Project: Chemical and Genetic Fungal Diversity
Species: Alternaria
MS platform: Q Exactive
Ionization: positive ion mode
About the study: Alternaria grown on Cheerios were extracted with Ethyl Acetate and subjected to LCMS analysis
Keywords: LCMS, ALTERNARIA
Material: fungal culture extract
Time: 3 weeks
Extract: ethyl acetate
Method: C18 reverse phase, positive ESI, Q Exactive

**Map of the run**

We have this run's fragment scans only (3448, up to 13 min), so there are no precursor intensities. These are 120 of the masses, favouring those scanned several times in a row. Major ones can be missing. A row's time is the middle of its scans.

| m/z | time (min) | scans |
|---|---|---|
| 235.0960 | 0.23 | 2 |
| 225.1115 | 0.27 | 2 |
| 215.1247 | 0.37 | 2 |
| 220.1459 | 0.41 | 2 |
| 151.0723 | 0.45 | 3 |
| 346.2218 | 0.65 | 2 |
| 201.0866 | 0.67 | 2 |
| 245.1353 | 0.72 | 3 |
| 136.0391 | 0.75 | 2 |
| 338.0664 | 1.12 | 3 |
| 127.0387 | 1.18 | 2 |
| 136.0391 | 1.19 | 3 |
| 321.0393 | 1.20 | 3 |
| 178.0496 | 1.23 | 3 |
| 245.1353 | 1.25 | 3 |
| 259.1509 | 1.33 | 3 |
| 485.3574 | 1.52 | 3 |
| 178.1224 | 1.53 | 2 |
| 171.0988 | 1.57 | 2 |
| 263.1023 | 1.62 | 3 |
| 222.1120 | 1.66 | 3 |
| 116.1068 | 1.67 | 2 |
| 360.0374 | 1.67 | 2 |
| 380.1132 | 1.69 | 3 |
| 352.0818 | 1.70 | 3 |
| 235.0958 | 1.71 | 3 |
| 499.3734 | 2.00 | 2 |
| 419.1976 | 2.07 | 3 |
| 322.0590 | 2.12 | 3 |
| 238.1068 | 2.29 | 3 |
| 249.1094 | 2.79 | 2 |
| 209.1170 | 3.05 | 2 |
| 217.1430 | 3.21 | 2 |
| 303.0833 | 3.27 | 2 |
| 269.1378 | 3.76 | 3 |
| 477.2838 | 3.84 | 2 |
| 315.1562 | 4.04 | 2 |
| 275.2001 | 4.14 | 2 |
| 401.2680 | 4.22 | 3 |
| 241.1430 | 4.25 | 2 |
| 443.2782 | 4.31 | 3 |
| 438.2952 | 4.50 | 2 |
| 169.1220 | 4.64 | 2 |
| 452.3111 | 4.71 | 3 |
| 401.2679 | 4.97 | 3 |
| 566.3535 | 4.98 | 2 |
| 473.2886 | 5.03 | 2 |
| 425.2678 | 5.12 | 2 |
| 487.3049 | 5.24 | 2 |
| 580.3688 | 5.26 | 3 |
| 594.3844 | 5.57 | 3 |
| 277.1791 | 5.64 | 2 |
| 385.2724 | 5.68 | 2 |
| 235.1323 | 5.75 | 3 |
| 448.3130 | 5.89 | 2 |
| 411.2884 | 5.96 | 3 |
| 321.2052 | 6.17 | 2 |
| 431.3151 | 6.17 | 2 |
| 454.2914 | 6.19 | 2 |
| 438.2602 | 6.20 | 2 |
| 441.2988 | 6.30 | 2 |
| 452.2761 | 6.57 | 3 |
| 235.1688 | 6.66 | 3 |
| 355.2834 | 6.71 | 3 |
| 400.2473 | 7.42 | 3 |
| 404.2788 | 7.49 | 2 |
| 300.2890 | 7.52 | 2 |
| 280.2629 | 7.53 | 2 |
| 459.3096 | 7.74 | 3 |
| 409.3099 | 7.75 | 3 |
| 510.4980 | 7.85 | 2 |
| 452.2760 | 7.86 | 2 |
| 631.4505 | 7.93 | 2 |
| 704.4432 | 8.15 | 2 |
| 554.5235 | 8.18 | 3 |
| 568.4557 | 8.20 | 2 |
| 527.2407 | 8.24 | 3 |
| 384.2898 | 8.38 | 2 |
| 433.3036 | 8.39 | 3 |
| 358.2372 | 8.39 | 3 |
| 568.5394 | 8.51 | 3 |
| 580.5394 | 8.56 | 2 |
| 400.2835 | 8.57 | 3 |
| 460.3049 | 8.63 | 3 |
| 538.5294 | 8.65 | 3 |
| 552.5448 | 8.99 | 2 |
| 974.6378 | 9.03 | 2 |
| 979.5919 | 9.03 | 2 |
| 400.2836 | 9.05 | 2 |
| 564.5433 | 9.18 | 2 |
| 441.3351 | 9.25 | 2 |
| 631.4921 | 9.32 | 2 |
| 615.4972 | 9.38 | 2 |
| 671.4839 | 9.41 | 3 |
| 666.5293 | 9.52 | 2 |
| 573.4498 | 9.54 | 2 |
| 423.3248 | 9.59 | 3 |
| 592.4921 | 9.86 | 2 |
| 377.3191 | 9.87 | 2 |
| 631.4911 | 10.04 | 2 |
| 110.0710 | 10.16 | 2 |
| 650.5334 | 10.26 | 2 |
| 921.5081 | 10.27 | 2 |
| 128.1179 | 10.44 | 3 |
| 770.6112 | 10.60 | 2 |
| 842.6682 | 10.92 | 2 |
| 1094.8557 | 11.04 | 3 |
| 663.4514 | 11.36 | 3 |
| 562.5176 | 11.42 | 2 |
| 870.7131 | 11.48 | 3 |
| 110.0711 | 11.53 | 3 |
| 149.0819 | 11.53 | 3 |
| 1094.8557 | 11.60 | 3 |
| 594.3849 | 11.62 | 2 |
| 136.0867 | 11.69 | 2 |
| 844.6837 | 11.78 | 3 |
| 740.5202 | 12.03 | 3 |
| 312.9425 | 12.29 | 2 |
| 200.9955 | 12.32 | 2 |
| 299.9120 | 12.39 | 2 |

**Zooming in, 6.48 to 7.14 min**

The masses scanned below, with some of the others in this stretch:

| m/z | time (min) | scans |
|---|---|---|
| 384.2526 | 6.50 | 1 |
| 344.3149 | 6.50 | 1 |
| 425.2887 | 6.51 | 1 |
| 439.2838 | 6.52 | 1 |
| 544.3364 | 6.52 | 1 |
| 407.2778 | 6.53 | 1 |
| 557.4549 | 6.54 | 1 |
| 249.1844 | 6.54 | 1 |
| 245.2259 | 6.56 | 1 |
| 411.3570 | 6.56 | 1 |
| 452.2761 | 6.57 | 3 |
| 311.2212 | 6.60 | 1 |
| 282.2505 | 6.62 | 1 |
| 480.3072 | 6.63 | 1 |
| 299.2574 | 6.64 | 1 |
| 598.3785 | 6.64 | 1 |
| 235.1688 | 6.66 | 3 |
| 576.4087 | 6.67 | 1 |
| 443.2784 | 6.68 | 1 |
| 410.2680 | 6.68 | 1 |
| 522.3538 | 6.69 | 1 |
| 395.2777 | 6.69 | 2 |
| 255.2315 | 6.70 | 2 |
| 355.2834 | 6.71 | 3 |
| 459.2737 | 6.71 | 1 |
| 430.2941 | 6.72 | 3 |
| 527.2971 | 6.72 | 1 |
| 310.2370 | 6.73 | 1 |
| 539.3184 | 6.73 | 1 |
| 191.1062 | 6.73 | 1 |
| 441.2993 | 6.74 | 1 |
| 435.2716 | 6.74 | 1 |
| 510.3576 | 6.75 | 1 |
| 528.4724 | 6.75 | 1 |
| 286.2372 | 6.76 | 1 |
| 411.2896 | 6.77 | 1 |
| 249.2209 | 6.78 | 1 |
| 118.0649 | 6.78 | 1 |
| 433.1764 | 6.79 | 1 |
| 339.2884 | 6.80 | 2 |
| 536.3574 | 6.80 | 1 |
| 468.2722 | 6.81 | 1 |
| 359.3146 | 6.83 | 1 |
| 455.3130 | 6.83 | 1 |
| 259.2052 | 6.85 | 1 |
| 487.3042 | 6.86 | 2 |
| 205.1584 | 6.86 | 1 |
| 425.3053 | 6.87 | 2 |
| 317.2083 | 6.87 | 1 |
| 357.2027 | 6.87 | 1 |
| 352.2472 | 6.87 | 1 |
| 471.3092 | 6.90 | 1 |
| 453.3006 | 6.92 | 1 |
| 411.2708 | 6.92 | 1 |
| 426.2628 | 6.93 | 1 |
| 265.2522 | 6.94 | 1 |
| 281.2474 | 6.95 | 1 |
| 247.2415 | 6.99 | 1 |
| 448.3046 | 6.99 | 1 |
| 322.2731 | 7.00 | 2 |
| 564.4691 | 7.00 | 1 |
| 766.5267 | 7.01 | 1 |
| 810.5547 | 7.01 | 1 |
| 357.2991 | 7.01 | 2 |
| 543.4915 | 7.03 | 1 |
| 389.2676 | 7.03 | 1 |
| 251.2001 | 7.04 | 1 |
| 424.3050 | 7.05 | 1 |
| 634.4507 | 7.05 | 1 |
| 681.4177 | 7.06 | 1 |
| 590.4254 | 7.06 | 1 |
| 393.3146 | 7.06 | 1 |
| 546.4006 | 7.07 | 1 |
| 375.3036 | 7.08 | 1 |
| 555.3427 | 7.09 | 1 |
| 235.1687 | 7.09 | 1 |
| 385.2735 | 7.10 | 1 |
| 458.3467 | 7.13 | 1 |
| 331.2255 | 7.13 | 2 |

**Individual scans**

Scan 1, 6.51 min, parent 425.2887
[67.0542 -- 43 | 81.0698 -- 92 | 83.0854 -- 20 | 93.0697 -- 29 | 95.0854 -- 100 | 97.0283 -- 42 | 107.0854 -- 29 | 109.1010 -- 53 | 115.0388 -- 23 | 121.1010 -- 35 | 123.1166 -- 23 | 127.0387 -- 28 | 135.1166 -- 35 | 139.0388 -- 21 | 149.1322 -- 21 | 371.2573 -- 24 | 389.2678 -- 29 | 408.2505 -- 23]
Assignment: Composition C24H41O6+; not identified further.
Fragment ions:
67.0542 = C5H7+
81.0698 = C6H9+
83.0854 = C6H11+
93.0697 = C7H9+
95.0854 = C7H11+
97.0283 = C5H5O2+
107.0854 = C8H11+
109.1010 = C8H13+
115.0388 = C5H7O3+
123.1166 = C9H15+
127.0387 = C6H7O3+
135.1166 = C10H15+
139.0388 = C7H7O3+
149.1322 = C11H17+
371.2573 = C24H35O3+ (3 H2O lost)
389.2678 = C24H37O4+ (2 H2O lost)

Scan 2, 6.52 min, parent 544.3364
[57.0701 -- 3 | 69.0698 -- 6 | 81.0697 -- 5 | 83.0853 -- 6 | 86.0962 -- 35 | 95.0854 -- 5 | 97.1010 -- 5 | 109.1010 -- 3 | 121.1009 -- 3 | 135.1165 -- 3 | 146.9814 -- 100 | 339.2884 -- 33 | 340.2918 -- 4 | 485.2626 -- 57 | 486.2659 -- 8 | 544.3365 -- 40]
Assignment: [M+Na]+ of LPC 18:1, C26H52NO7P.
Fragment ions:
69.0698 = C5H9+
81.0697 = C6H9+
83.0853 = C6H11+
86.0962 = C5H12N+
95.0854 = C7H11+
97.1010 = C7H13+
146.9814 = C2H5NaO4P+
339.2884 = C21H39O3+
485.2626 = C23H43NaO7P+ (C3H9N lost)
544.3365 = C26H52NNaO7P+ (precursor)

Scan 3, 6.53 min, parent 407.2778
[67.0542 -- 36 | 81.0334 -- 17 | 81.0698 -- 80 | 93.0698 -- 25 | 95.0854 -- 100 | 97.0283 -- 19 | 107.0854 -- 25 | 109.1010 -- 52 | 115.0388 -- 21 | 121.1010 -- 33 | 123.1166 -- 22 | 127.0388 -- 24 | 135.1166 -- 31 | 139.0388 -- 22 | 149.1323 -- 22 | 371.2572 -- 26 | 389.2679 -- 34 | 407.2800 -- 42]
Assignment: Ion formula probably C24H39O5+.
Fragment ions:
67.0542 = C5H7+
81.0334 = C5H5O+
81.0698 = C6H9+
93.0698 = C7H9+
95.0854 = C7H11+
97.0283 = C5H5O2+
107.0854 = C8H11+
109.1010 = C8H13+
115.0388 = C5H7O3+
123.1166 = C9H15+
127.0388 = C6H7O3+
135.1166 = C10H15+
139.0388 = C7H7O3+
149.1323 = C11H17+
371.2572 = C24H35O3+ (2 H2O lost)
389.2679 = C24H37O4+ (H2O lost)
407.2800 = C24H39O5+ (precursor)

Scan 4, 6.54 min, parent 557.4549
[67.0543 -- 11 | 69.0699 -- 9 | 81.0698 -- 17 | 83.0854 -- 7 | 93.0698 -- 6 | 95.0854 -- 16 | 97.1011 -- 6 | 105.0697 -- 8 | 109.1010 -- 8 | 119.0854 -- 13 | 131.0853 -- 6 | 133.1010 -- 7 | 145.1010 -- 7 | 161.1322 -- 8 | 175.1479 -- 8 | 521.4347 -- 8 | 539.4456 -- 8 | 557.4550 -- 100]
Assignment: Composition C36H61O4+; not identified further. Likely class: Fatty Acyls.
Fragment ions:
67.0543 = C5H7+
69.0699 = C5H9+
81.0698 = C6H9+
83.0854 = C6H11+
93.0698 = C7H9+
95.0854 = C7H11+
97.1011 = C7H13+
105.0697 = C8H9+
109.1010 = C8H13+
119.0854 = C9H11+
131.0853 = C10H11+
133.1010 = C10H13+
145.1010 = C11H13+
161.1322 = C12H17+
175.1479 = C13H19+
521.4347 = C36H57O2+ (2 H2O lost)
539.4456 = C36H59O3+ (H2O lost)
557.4550 = C36H61O4+ (precursor)

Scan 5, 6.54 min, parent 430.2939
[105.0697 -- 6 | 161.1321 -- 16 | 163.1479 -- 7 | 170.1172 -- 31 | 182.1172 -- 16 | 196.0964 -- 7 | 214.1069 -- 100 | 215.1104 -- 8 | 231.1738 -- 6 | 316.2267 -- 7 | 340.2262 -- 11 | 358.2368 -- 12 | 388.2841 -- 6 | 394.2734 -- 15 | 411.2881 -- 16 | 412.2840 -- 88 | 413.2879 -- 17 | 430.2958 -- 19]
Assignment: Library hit: C(=O)(c1c(O)c(C(C)CC)n(C)c1O)C1C2C(C)CC(C)CC2C=CC1C1(C)OC1C; C26H39NO4; [M+H]+.
Fragment ions:
105.0697 = C8H9+
161.1321 = C12H17+
163.1479 = C12H19+
170.1172 = C9H16NO2+ (piece *c1c(O)c(C(C)CC)n(C)c1O)
182.1172 = C10H16NO2+
196.0964 = C10H14NO3+ (piece *C(=O)c1c(O)c(C(C)CC)n(C)c1O)
214.1069 = C10H16NO4+
231.1738 = C16H23O+
316.2267 = C20H30NO2+
340.2262 = C22H30NO2+ (C4H10O2 lost)
358.2368 = C22H32NO3+ (piece *C1C=CC2CC(C)CC(C)C2C1C(=O)c1c(O)c(C(C)CC)n(C)c1O)
388.2841 = C24H38NO3+ (C2H2O lost)
394.2734 = C26H36NO2+ (2 H2O lost)
412.2840 = C26H38NO3+ (H2O lost)
430.2958 = C26H40NO4+ (precursor)

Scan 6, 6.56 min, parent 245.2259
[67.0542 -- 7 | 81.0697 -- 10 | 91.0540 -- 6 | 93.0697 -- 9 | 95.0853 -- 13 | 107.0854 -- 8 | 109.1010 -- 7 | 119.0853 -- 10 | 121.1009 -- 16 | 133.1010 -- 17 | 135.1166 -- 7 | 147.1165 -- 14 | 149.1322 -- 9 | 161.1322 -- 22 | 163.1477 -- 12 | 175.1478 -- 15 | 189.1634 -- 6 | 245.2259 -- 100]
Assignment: Composition C18H29+; not identified further.
Fragment ions:
67.0542 = C5H7+
81.0697 = C6H9+
91.0540 = C7H7+
93.0697 = C7H9+
95.0853 = C7H11+
107.0854 = C8H11+
109.1010 = C8H13+
119.0853 = C9H11+
133.1010 = C10H13+
135.1166 = C10H15+
147.1165 = C11H15+ (C7H14 lost)
149.1322 = C11H17+ (C7H12 lost)
161.1322 = C12H17+ (C6H12 lost)
163.1477 = C12H19+ (C6H10 lost)
175.1478 = C13H19+ (C5H10 lost)
189.1634 = C14H21+ (C4H8 lost)
245.2259 = C18H29+ (precursor)

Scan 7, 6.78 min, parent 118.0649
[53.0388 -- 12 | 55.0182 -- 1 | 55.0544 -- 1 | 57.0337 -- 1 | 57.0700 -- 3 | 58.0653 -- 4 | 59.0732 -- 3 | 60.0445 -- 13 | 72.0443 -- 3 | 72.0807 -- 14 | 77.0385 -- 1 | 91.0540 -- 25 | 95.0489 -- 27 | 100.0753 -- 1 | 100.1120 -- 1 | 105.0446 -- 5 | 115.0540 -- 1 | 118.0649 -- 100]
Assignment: Ion formula probably C8H8N+.

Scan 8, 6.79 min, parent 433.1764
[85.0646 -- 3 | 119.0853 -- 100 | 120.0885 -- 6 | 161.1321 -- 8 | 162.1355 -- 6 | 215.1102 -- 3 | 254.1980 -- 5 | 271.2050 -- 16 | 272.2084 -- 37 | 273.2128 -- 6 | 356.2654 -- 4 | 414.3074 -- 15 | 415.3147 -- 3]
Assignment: Small ions: 161.1321 C12H17+, 119.0853 C9H11+. No formula scored well. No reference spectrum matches.

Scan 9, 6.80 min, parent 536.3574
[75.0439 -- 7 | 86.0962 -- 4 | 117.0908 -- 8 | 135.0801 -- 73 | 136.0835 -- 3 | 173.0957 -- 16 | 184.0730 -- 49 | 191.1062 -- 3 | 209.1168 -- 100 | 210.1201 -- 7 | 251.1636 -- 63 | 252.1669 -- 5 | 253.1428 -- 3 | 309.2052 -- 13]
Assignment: Formula candidates: C30H50NO7+, score 0.78. Under C30H50NO7+: assigned ions: 309.2052 C18H29O4+, 251.1636 C15H23O3+, 209.1168 C12H17O3+, 173.0957 C12H13O+, 135.0801 C9H11O+, 117.0908 C6H13O2+, 75.0439 C3H7O2+. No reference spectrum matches.

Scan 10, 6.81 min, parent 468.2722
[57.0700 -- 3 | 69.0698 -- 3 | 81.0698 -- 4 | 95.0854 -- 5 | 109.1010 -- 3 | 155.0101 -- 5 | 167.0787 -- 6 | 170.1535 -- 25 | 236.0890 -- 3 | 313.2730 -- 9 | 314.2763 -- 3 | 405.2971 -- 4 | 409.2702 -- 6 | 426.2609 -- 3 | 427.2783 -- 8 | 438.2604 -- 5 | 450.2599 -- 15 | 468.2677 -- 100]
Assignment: Neutral losses: C2H2O to 426.2609. Formula candidates: C21H43NO8P+, score 0.64. If right, neutral C21H42NO8P, [M+H]+. Under C21H43NO8P+: assigned ions: 450.2599 C21H41NO7P+, 438.2604 C20H41NO7P+, 426.2609 C19H41NO7P+, 409.2702 C20H42O6P+, 313.2730 C19H37O3+, 170.1535 C10H20NO+, 155.0101 C3H8O5P+, 109.1010 C8H13+, 95.0854 C7H11+, 81.0698 C6H9+, 69.0698 C5H9+, 57.0700 C4H9+. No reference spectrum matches.

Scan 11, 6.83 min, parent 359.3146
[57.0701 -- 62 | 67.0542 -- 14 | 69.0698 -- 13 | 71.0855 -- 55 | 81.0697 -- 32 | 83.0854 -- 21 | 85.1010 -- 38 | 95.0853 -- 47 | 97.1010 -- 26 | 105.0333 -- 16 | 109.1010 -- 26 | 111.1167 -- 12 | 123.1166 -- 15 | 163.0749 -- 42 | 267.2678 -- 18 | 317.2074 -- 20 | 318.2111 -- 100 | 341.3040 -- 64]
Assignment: C21H43O4+; most likely C21H42O4 as [M+H]+. No structure assigned. Likely class: Glycerolipids.
Fragment ions:
57.0701 = C4H9+
67.0542 = C5H7+
69.0698 = C5H9+
71.0855 = C5H11+
81.0697 = C6H9+
83.0854 = C6H11+
85.1010 = C6H13+
95.0853 = C7H11+
97.1010 = C7H13+
109.1010 = C8H13+
111.1167 = C8H15+
123.1166 = C9H15+
267.2678 = C18H35O+ (C3H8O3 lost)
341.3040 = C21H41O3+ (H2O lost)

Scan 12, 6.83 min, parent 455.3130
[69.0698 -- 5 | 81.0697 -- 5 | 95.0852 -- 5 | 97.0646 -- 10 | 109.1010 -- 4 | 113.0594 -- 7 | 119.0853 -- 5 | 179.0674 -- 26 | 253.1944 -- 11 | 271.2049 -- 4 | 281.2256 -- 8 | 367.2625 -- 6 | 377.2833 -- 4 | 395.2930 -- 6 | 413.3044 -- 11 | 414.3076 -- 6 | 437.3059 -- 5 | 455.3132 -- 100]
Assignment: Ion formula probably C29H43O4+. This scan alone may not settle the call.
Fragment ions:
69.0698 = C5H9+
81.0697 = C6H9+
95.0852 = C7H11+
97.0646 = C6H9O+
109.1010 = C8H13+
113.0594 = C6H9O2+
119.0853 = C9H11+
253.1944 = C19H25+
271.2049 = C19H27O+
281.2256 = C21H29+
367.2625 = C25H35O2+ (C4H8O2 lost)
377.2833 = C27H37O+ (C2H6O3 lost)
395.2930 = C27H39O2+ (C2H4O2 lost)
413.3044 = C27H41O3+ (C2H2O lost)
455.3132 = C29H43O4+ (precursor)

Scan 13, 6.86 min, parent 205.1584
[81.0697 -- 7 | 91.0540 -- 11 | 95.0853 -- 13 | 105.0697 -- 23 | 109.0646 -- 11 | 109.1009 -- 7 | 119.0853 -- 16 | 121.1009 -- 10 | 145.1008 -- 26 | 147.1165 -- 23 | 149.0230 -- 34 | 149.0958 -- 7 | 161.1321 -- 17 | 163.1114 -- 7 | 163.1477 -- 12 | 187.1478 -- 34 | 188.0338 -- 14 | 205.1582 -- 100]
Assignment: Composition C14H21O+; not identified further.
Fragment ions:
81.0697 = C6H9+
91.0540 = C7H7+
95.0853 = C7H11+
105.0697 = C8H9+
109.0646 = C7H9O+ (C7H12 lost)
109.1009 = C8H13+ (C6H8O lost)
119.0853 = C9H11+ (C5H10O lost)
145.1008 = C11H13+ (C3H8O lost)
147.1165 = C11H15+ (C3H6O lost)
149.0958 = C10H13O+ (C4H8 lost)
161.1321 = C12H17+ (C2H4O lost)
163.1114 = C11H15O+ (C3H6 lost)
163.1477 = C12H19+ (C2H2O lost)
187.1478 = C14H19+ (H2O lost)
205.1582 = C14H21O+ (precursor)

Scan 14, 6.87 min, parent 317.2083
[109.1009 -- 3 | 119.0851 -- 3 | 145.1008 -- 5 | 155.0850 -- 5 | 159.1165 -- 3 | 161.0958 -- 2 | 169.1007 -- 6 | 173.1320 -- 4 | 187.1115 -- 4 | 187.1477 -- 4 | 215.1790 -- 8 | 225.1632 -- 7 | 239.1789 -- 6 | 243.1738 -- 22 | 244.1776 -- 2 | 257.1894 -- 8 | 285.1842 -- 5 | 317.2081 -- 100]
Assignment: C18H30NaO3+; most likely C18H30O3 as [M+Na]+. No structure assigned. Another ion of the same compound would help confirm this.
Fragment ions:
109.1009 = C8H13+
119.0851 = C9H11+
145.1008 = C11H13+
155.0850 = C12H11+
159.1165 = C12H15+
161.0958 = C11H13O+
169.1007 = C13H13+
173.1320 = C13H17+
187.1477 = C14H19+
215.1790 = C16H23+
225.1632 = C17H21+
239.1789 = C18H23+
243.1738 = C17H23O+
257.1894 = C18H25O+
317.2081 = C18H30NaO3+ (precursor)

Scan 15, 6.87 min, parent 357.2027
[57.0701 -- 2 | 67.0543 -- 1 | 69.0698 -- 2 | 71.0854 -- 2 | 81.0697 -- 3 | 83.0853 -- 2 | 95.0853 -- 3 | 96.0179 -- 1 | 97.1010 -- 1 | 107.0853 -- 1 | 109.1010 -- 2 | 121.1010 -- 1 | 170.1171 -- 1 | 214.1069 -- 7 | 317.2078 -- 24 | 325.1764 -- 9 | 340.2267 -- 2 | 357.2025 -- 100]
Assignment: C20H30NaO4+; most likely C20H30O4 as [M+Na]+. No structure assigned.
Fragment ions:
57.0701 = C4H9+
67.0543 = C5H7+
69.0698 = C5H9+
71.0854 = C5H11+
81.0697 = C6H9+
83.0853 = C6H11+
95.0853 = C7H11+
97.1010 = C7H13+
107.0853 = C8H11+
109.1010 = C8H13+
325.1764 = C19H26NaO3+ (CH4O lost)
357.2025 = C20H30NaO4+ (precursor)

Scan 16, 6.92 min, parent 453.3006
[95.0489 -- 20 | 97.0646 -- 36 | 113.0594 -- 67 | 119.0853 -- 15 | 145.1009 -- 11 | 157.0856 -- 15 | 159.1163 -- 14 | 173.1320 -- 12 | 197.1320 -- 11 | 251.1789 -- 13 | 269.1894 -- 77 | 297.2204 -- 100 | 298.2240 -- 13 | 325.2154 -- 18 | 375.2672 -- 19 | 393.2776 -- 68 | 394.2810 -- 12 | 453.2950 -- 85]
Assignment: Small ions: 173.1320 C13H17+, 159.1163 C12H15+, 157.0856 C8H13O3+, 145.1009 C11H13+, 119.0853 C9H11+, 113.0594 C6H9O2+, 97.0646 C6H9O+, 95.0489 C6H7O+. No formula scored well. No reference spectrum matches.

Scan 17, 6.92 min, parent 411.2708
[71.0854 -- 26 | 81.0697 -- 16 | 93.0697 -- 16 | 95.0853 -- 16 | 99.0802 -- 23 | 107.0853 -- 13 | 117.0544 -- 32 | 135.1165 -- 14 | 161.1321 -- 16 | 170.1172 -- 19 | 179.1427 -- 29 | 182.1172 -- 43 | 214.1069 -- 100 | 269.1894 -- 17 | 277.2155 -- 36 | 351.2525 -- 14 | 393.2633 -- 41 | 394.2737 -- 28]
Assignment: Small ions: 170.1172 C9H16NO2+, 161.1321 C12H17+, 135.1165 C10H15+, 117.0544 C5H9O3+, 107.0853 C8H11+, 99.0802 C6H11O+, 95.0853 C7H11+, 93.0697 C7H9+, 81.0697 C6H9+, 71.0854 C5H11+. No formula scored well. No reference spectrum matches.

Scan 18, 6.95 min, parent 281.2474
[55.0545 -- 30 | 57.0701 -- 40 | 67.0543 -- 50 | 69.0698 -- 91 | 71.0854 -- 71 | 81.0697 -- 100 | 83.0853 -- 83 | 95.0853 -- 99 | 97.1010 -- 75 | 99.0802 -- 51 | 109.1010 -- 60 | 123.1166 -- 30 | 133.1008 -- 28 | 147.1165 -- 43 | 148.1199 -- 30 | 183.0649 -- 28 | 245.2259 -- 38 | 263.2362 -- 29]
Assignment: Neutral losses: H2O to 263.2362, 2 H2O to 245.2259. Small ions: 123.1166 C9H15+, 109.1010 C8H13+, 99.0802 C6H11O+, 97.1010 C7H13+, 95.0853 C7H11+, 83.0853 C6H11+, 81.0697 C6H9+, 71.0854 C5H11+, 69.0698 C5H9+, 67.0543 C5H7+, 57.0701 C4H9+, 55.0545 C4H7+. No formula scored well. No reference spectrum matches.

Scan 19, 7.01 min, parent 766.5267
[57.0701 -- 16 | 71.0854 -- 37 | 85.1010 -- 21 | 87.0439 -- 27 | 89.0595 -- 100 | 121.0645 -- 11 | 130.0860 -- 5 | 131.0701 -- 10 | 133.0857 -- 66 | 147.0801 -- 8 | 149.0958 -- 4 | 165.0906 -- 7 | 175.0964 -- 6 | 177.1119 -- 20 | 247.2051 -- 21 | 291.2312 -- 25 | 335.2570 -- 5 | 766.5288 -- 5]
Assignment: Tentatively CCCCCCCCCc1ccc(OCCOCCOCCOCCOCCOCCOCCOCCOCCOCCOCCOCCO)cc1 or a related isomer (C39H72O13, [M+NH4]+).
Fragment ions:
57.0701 = C4H9+
71.0854 = C5H11+
85.1010 = C6H13+
87.0439 = C4H7O2+
89.0595 = C4H9O2+
121.0645 = C8H9O+
131.0701 = C6H11O3+
133.0857 = C6H13O3+
147.0801 = C10H11O+
149.0958 = C10H13O+
165.0906 = C10H13O2+
175.0964 = C8H15O4+
177.1119 = C8H17O4+
247.2051 = C17H27O+
291.2312 = C19H31O2+
335.2570 = C21H35O3+
766.5288 = C39H76NO13+ (precursor)
Chance of each structure for C39H72O13 [M+NH4]+:
CCCCCCCCCc1ccc(OCCOCCOCCOCCOCCOCCOCCOCCOCCOCCOCCOCCO)cc1 (0.33)
CCCCCCC(C)(C)c1ccc(OCCOCCOCCOCCOCCOCCOCCOCCOCCOCCOCCOCCO)cc1 (0.04)
not listed (0.63)

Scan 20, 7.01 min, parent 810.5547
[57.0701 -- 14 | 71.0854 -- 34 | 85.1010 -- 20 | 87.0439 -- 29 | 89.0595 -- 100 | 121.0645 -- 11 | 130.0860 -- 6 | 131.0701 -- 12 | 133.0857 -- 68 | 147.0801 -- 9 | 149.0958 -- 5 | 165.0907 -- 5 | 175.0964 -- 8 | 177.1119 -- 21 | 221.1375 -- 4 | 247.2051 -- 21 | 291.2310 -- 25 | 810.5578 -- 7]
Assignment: Tentatively CCCCCCCCCc1ccc(OCCOCCOCCOCCOCCOCCOCCOCCOCCOCCOCCOCCOCCO)cc1 or a related isomer (C41H76O14, [M+NH4]+).
Fragment ions:
57.0701 = C4H9+
71.0854 = C5H11+
85.1010 = C6H13+
87.0439 = C4H7O2+
89.0595 = C4H9O2+
121.0645 = C8H9O+
131.0701 = C6H11O3+
133.0857 = C6H13O3+
147.0801 = C10H11O+
149.0958 = C10H13O+
165.0907 = C10H13O2+
175.0964 = C8H15O4+
177.1119 = C8H17O4+
221.1375 = C10H21O5+
247.2051 = C17H27O+
291.2310 = C19H31O2+
810.5578 = C41H80NO14+ (precursor)
Chance of each structure for C41H76O14 [M+NH4]+:
CCCCCCCCCc1ccc(OCCOCCOCCOCCOCCOCCOCCOCCOCCOCCOCCOCCOCCO)cc1 (0.23)
CCCCCCC(C)(C)c1ccc(OCCOCCOCCOCCOCCOCCOCCOCCOCCOCCOCCOCCOCCO)cc1 (0.05)
CCC(C)CCC(CC)c1ccc(OCCOCCOCCOCCOCCOCCOCCOCCOCCOCCOCCOCCOCCO)cc1 (0.05)
CCCCCC(C)(CC)c1ccc(OCCOCCOCCOCCOCCOCCOCCOCCOCCOCCOCCOCCOCCO)cc1 (0.03)
not listed (0.64)

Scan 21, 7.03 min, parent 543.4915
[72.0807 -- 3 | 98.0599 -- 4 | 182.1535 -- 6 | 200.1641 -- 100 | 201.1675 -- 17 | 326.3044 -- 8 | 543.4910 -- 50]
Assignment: Formula candidates: C32H67N2O2S+, score 0.12. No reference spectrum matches.

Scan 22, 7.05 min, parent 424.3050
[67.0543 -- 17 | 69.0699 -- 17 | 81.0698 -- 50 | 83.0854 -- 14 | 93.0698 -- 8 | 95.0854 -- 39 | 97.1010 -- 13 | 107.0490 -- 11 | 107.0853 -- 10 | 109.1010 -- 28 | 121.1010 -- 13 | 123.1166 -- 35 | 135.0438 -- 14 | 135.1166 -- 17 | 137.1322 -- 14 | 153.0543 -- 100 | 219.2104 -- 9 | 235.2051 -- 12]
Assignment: C24H42NO5+; most likely C24H38O5 as [M+NH4]+. No structure assigned.
Fragment ions:
67.0543 = C5H7+
69.0699 = C5H9+
81.0698 = C6H9+
83.0854 = C6H11+
93.0698 = C7H9+
95.0854 = C7H11+
97.1010 = C7H13+
107.0490 = C7H7O+
107.0853 = C8H11+
109.1010 = C8H13+
123.1166 = C9H15+
135.0438 = C8H7O2+
135.1166 = C10H15+
137.1322 = C10H17+
153.0543 = C8H9O3+
219.2104 = C16H27+
235.2051 = C16H27O+

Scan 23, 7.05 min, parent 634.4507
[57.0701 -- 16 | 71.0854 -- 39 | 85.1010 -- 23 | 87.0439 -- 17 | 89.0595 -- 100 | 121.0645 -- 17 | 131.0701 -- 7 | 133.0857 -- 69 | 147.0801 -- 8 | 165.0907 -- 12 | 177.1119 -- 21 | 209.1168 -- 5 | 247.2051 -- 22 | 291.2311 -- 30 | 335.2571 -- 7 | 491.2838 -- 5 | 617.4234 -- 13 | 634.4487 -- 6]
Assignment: Level 2: Nonoxynol-9 | C33H60O10 | [M+NH4]+ | c1cc(OCCOCCOCCOCCOCCOCCOCCOCCOCCO)ccc1CCCCCCCCC.
Fragment ions:
57.0701 = C4H9+ (piece *CCCC)
71.0854 = C5H11+ (piece *CCCCC)
85.1010 = C6H13+ (piece *CCCCCC)
87.0439 = C4H7O2+
89.0595 = C4H9O2+ (piece *CCOCCO)
121.0645 = C8H9O+
131.0701 = C6H11O3+
133.0857 = C6H13O3+ (piece *CCOCCOCCO)
147.0801 = C10H11O+
165.0907 = C10H13O2+
177.1119 = C8H17O4+ (piece *CCOCCOCCOCCO)
209.1168 = C12H17O3+
247.2051 = C17H27O+ (piece *CCOc1ccc(CCCCCCCCC)cc1)
291.2311 = C19H31O2+ (piece *CCOCCOc1ccc(CCCCCCCCC)cc1)
335.2571 = C21H35O3+ (piece *CCOCCOCCOc1ccc(CCCCCCCCC)cc1)
491.2838 = C24H43O10+ (piece *c1ccc(OCCOCCOCCOCCOCCOCCOCCOCCOCCO)cc1)
617.4234 = C33H61O10+ (NH3 lost)
634.4487 = C33H64NO10+ (precursor)

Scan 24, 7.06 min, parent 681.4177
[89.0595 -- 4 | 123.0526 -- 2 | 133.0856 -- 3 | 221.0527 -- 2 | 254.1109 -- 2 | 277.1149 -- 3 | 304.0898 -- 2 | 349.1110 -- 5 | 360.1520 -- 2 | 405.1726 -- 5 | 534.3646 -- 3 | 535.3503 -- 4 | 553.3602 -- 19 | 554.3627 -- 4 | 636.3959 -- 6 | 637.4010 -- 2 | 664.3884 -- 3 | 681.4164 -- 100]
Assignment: Tentatively Fusaristatin A, C=C1NC(=O)C(C)C(CCC(C)C(=O)C=CC(C)=CCCC(C)CCCCCC)OC(=O)C(CCC(N)=O)NC(=O)C(C)CNC1=O or a related isomer (C36H58N4O7, [M+Na]+).
Fragment ions:
123.0526 = C4H8N2NaO+
221.0527 = C8H10N2NaO4+
254.1109 = C9H17N3NaO4+
277.1149 = C12H18N2NaO4+
304.0898 = C12H15N3NaO5+
349.1110 = C13H18N4NaO6+
360.1520 = C16H23N3NaO5+
405.1726 = C17H26N4NaO6+
534.3646 = C31H49N3NaO3+
636.3959 = C35H55N3NaO6+ (CH3NO lost)
681.4164 = C36H58N4NaO7+ (precursor)

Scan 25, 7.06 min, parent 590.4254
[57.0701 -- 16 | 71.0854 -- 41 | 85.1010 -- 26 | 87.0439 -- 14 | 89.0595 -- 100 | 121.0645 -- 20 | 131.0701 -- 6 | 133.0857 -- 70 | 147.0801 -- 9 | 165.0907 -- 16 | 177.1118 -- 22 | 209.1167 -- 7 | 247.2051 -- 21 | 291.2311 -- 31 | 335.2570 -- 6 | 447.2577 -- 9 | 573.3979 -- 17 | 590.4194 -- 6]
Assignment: Tentatively CCCCCCCCCc1ccc(OCCOCCOCCOCCOCCOCCOCCOCCO)cc1 or a related isomer (C31H56O9, [M+NH4]+). Likely class: Phenol ethers.
Fragment ions:
57.0701 = C4H9+
71.0854 = C5H11+
85.1010 = C6H13+
87.0439 = C4H7O2+
121.0645 = C8H9O+
131.0701 = C6H11O3+
147.0801 = C10H11O+
165.0907 = C10H13O2+
209.1167 = C12H17O3+
247.2051 = C17H27O+
291.2311 = C19H31O2+
447.2577 = C22H39O9+
573.3979 = C31H57O9+ (NH3 lost)
590.4194 = C31H60NO9+ (precursor)
Chance of each structure for C31H56O9 [M+NH4]+:
CCCCCCCCCc1ccc(OCCOCCOCCOCCOCCOCCOCCOCCO)cc1 (0.30)
CCCCCCC(C)(C)c1ccc(OCCOCCOCCOCCOCCOCCOCCOCCO)cc1 (0.20)
not listed (0.50)

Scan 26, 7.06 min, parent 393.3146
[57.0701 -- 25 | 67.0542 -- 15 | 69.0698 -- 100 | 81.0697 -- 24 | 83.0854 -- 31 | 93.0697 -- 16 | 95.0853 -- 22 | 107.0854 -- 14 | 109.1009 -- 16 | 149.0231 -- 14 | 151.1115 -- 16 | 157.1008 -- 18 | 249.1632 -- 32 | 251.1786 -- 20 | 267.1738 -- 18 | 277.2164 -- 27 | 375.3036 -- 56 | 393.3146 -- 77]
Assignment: Composition C28H41O+; not identified further.
Fragment ions:
57.0701 = C4H9+
67.0542 = C5H7+
69.0698 = C5H9+
81.0697 = C6H9+
83.0854 = C6H11+
93.0697 = C7H9+
95.0853 = C7H11+
107.0854 = C8H11+
109.1009 = C8H13+
151.1115 = C10H15O+
157.1008 = C12H13+
249.1632 = C19H21+
251.1786 = C19H23+
267.1738 = C19H23O+
375.3036 = C28H39+ (H2O lost)
393.3146 = C28H41O+ (precursor)

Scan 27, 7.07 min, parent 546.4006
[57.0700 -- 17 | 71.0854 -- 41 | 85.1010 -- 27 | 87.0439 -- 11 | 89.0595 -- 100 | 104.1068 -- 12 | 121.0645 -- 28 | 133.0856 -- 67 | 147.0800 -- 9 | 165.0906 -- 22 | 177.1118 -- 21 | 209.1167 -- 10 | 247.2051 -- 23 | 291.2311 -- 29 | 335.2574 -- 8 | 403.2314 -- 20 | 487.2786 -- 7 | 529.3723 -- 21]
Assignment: Composition C29H56NO8+; not identified further. Likely class: Benzene and substituted derivatives.
Fragment ions:
57.0700 = C4H9+
71.0854 = C5H11+
85.1010 = C6H13+
87.0439 = C4H7O2+
121.0645 = C8H9O+
147.0800 = C10H11O+
165.0906 = C10H13O2+
209.1167 = C12H17O3+
247.2051 = C17H27O+
291.2311 = C19H31O2+
403.2314 = C20H35O8+
529.3723 = C29H53O8+ (NH3 lost)

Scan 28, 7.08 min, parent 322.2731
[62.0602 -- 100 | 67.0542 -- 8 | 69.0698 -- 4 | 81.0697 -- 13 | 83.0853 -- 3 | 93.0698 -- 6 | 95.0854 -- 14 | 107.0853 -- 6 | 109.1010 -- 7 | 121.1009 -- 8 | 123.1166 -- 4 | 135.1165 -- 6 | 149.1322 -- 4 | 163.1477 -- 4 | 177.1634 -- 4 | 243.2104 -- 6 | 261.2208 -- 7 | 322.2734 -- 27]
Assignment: Tentatively the lipid NAE 18:3 (C20H35NO2, [M+H]+).
Fragment ions:
62.0602 = C2H8NO+
67.0542 = C5H7+
81.0697 = C6H9+
93.0698 = C7H9+
95.0854 = C7H11+
107.0853 = C8H11+
109.1010 = C8H13+
135.1165 = C10H15+
243.2104 = C18H27+
261.2208 = C18H29O+ (C2H7NO lost)
322.2734 = C20H36NO2+ (precursor)

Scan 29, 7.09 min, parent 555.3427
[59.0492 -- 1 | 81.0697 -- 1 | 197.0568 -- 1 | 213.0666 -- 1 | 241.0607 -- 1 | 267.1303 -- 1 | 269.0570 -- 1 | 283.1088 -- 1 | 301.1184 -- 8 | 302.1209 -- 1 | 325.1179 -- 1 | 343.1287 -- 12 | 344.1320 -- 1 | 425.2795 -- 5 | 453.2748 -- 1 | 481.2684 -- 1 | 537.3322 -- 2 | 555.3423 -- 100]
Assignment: C27H52N2NaO6S+; most likely C27H52N2O6S as [M+Na]+. No structure assigned.
Fragment ions:
59.0492 = C3H7O+
81.0697 = C6H9+
267.1303 = C11H20N2NaO4+
325.1179 = C13H22N2NaO4S+
343.1287 = C13H24N2NaO5S+
425.2795 = C21H42N2NaO3S+
453.2748 = C22H42N2NaO4S+
481.2684 = C23H42N2NaO5S+ (C4H10O lost)
537.3322 = C27H50N2NaO5S+ (H2O lost)
555.3423 = C27H52N2NaO6S+ (precursor)
Chance of each structure for C27H52N2O6S [M+Na]+:
CCCCCCCCCCCCCC(O)CC(=O)SCCNC(=O)CCNC(=O)C(O)C(C)(C)CO (in silico) (0.09)
CC(C)CCCCCCCCCCC(O)CC(=O)SCCNC(=O)CCNC(=O)C(O)C(C)(C)CO (in silico) (0.03)
not listed (0.88)

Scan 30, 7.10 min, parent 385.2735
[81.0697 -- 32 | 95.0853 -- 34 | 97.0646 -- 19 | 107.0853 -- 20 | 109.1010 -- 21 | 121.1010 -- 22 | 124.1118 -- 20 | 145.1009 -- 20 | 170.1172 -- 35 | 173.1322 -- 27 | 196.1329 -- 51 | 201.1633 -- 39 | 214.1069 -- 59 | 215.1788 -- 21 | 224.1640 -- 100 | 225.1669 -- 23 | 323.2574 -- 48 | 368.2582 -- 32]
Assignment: Ion formula probably C25H37O3+. This scan alone may not settle the call.
Fragment ions:
81.0697 = C6H9+
95.0853 = C7H11+
97.0646 = C6H9O+
107.0853 = C8H11+
109.1010 = C8H13+
145.1009 = C11H13+
173.1322 = C13H17+
201.1633 = C15H21+
215.1788 = C16H23+

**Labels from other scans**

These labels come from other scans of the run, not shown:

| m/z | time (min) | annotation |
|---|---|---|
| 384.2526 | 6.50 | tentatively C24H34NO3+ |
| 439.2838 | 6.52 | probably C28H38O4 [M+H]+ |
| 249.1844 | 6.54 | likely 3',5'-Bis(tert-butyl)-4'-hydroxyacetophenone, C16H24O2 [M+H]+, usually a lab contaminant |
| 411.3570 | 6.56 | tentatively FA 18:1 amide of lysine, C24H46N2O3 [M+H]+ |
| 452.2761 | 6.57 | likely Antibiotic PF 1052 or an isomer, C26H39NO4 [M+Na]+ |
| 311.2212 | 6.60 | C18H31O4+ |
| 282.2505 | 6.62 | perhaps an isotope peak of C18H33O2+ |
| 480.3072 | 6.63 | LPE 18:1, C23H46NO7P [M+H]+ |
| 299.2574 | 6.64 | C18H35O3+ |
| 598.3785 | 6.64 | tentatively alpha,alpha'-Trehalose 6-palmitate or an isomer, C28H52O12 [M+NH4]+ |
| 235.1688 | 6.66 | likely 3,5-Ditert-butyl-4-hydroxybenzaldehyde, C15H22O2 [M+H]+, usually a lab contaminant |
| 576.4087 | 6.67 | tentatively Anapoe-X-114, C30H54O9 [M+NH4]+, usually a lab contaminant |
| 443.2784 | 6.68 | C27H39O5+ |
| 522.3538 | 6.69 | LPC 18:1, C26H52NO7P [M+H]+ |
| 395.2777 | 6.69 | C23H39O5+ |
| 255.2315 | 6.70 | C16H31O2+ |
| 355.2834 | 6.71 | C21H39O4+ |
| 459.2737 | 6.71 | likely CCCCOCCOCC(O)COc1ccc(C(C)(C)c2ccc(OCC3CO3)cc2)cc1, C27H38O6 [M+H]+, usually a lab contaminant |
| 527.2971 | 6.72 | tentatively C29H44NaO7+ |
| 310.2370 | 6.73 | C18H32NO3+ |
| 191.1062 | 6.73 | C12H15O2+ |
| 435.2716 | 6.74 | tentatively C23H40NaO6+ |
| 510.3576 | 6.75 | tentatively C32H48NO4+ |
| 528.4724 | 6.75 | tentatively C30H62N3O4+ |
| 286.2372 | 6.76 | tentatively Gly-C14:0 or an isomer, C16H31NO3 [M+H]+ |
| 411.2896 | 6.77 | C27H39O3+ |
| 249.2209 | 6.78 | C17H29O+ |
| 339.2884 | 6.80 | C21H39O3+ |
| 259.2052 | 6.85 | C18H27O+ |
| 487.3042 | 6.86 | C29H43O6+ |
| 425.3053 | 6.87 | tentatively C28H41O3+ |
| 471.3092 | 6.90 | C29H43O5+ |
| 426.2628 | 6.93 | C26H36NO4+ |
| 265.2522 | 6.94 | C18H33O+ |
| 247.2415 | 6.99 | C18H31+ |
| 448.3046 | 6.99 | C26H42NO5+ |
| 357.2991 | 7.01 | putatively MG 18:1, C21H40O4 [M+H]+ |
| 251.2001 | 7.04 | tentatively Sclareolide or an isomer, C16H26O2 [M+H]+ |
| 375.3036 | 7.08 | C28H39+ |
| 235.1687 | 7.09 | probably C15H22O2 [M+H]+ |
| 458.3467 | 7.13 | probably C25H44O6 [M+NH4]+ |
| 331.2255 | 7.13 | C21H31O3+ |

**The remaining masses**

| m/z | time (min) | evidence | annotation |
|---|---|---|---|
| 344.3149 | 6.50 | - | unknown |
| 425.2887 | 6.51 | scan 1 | C24H41O6+ |
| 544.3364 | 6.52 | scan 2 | LPC 18:1, C26H52NO7P [M+Na]+ |
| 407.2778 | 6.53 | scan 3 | tentatively C24H39O5+ |
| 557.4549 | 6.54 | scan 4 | C36H61O4+ |
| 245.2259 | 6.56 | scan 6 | C18H29+ |
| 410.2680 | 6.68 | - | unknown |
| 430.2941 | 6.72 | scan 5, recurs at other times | putatively CCC(C)c1c(O)c(C(=O)C2C3C(C)CC(C)CC3C=CC2C2(C)OC2C)c(O)n1C, C26H39NO4 [M+H]+ (perhaps background, or a peak's tail) |
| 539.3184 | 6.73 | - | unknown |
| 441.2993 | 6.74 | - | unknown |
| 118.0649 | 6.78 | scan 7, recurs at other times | tentatively C8H8N+ (perhaps background, or a peak's tail) |
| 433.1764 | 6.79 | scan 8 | unknown |
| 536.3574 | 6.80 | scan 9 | unknown |
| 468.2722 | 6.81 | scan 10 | unknown |
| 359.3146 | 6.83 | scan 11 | probably C21H42O4 [M+H]+ |
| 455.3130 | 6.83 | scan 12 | tentatively C29H43O4+ |
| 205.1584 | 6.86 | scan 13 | C14H21O+ |
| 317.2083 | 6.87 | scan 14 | probably C18H30O3 [M+Na]+ |
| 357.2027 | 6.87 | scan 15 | probably C20H30O4 [M+Na]+ |
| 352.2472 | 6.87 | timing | probably [M+NH4]+ of the molecule that gives 357.2027 (C20H30O4) |
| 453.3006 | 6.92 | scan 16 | unknown |
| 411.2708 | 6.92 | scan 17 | unknown |
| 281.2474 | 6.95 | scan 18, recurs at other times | unknown (perhaps background, or a peak's tail) |
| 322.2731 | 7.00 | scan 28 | tentatively NAE 18:3, C20H35NO2 [M+H]+ |
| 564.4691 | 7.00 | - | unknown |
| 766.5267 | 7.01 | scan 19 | tentatively CCCCCCCCCc1ccc(OCCOCCOCCOCCOCCOCCOCCOCCOCCOCCOCCOCCO)cc1 or an isomer, C39H72O13 [M+NH4]+, usually a lab contaminant |
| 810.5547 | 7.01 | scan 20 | tentatively CCCCCCCCCc1ccc(OCCOCCOCCOCCOCCOCCOCCOCCOCCOCCOCCOCCOCCO)cc1 or an isomer, C41H76O14 [M+NH4]+, usually a lab contaminant |
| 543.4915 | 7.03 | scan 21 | unknown |
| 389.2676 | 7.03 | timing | probably [M+H-H2O]+ of the molecule that gives 424.3050 (C24H38O5) |
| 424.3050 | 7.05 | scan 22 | probably C24H38O5 [M+NH4]+ |
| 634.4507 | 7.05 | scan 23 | putatively Nonoxynol-9, C33H60O10 [M+NH4]+, usually a lab contaminant |
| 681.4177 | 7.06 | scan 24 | tentatively Fusaristatin A or an isomer, C36H58N4O7 [M+Na]+ |
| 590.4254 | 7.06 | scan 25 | tentatively CCCCCCCCCc1ccc(OCCOCCOCCOCCOCCOCCOCCOCCO)cc1 or an isomer, C31H56O9 [M+NH4]+, usually a lab contaminant |
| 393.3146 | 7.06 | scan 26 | C28H41O+ |
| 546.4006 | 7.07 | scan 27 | C29H56NO8+ |
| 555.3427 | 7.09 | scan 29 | probably C27H52N2O6S [M+Na]+ |
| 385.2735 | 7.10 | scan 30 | tentatively C25H37O3+ |

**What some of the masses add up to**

- At 6.87 min, 2 masses probably come from one molecule, C20H30O4: 357.2027 [M+Na]+ and 352.2472 [M+NH4]+.
- At 7.05 min, 2 masses probably come from one molecule, C24H38O5: 424.3050 [M+NH4]+ and 389.2676 [M+H-H2O]+.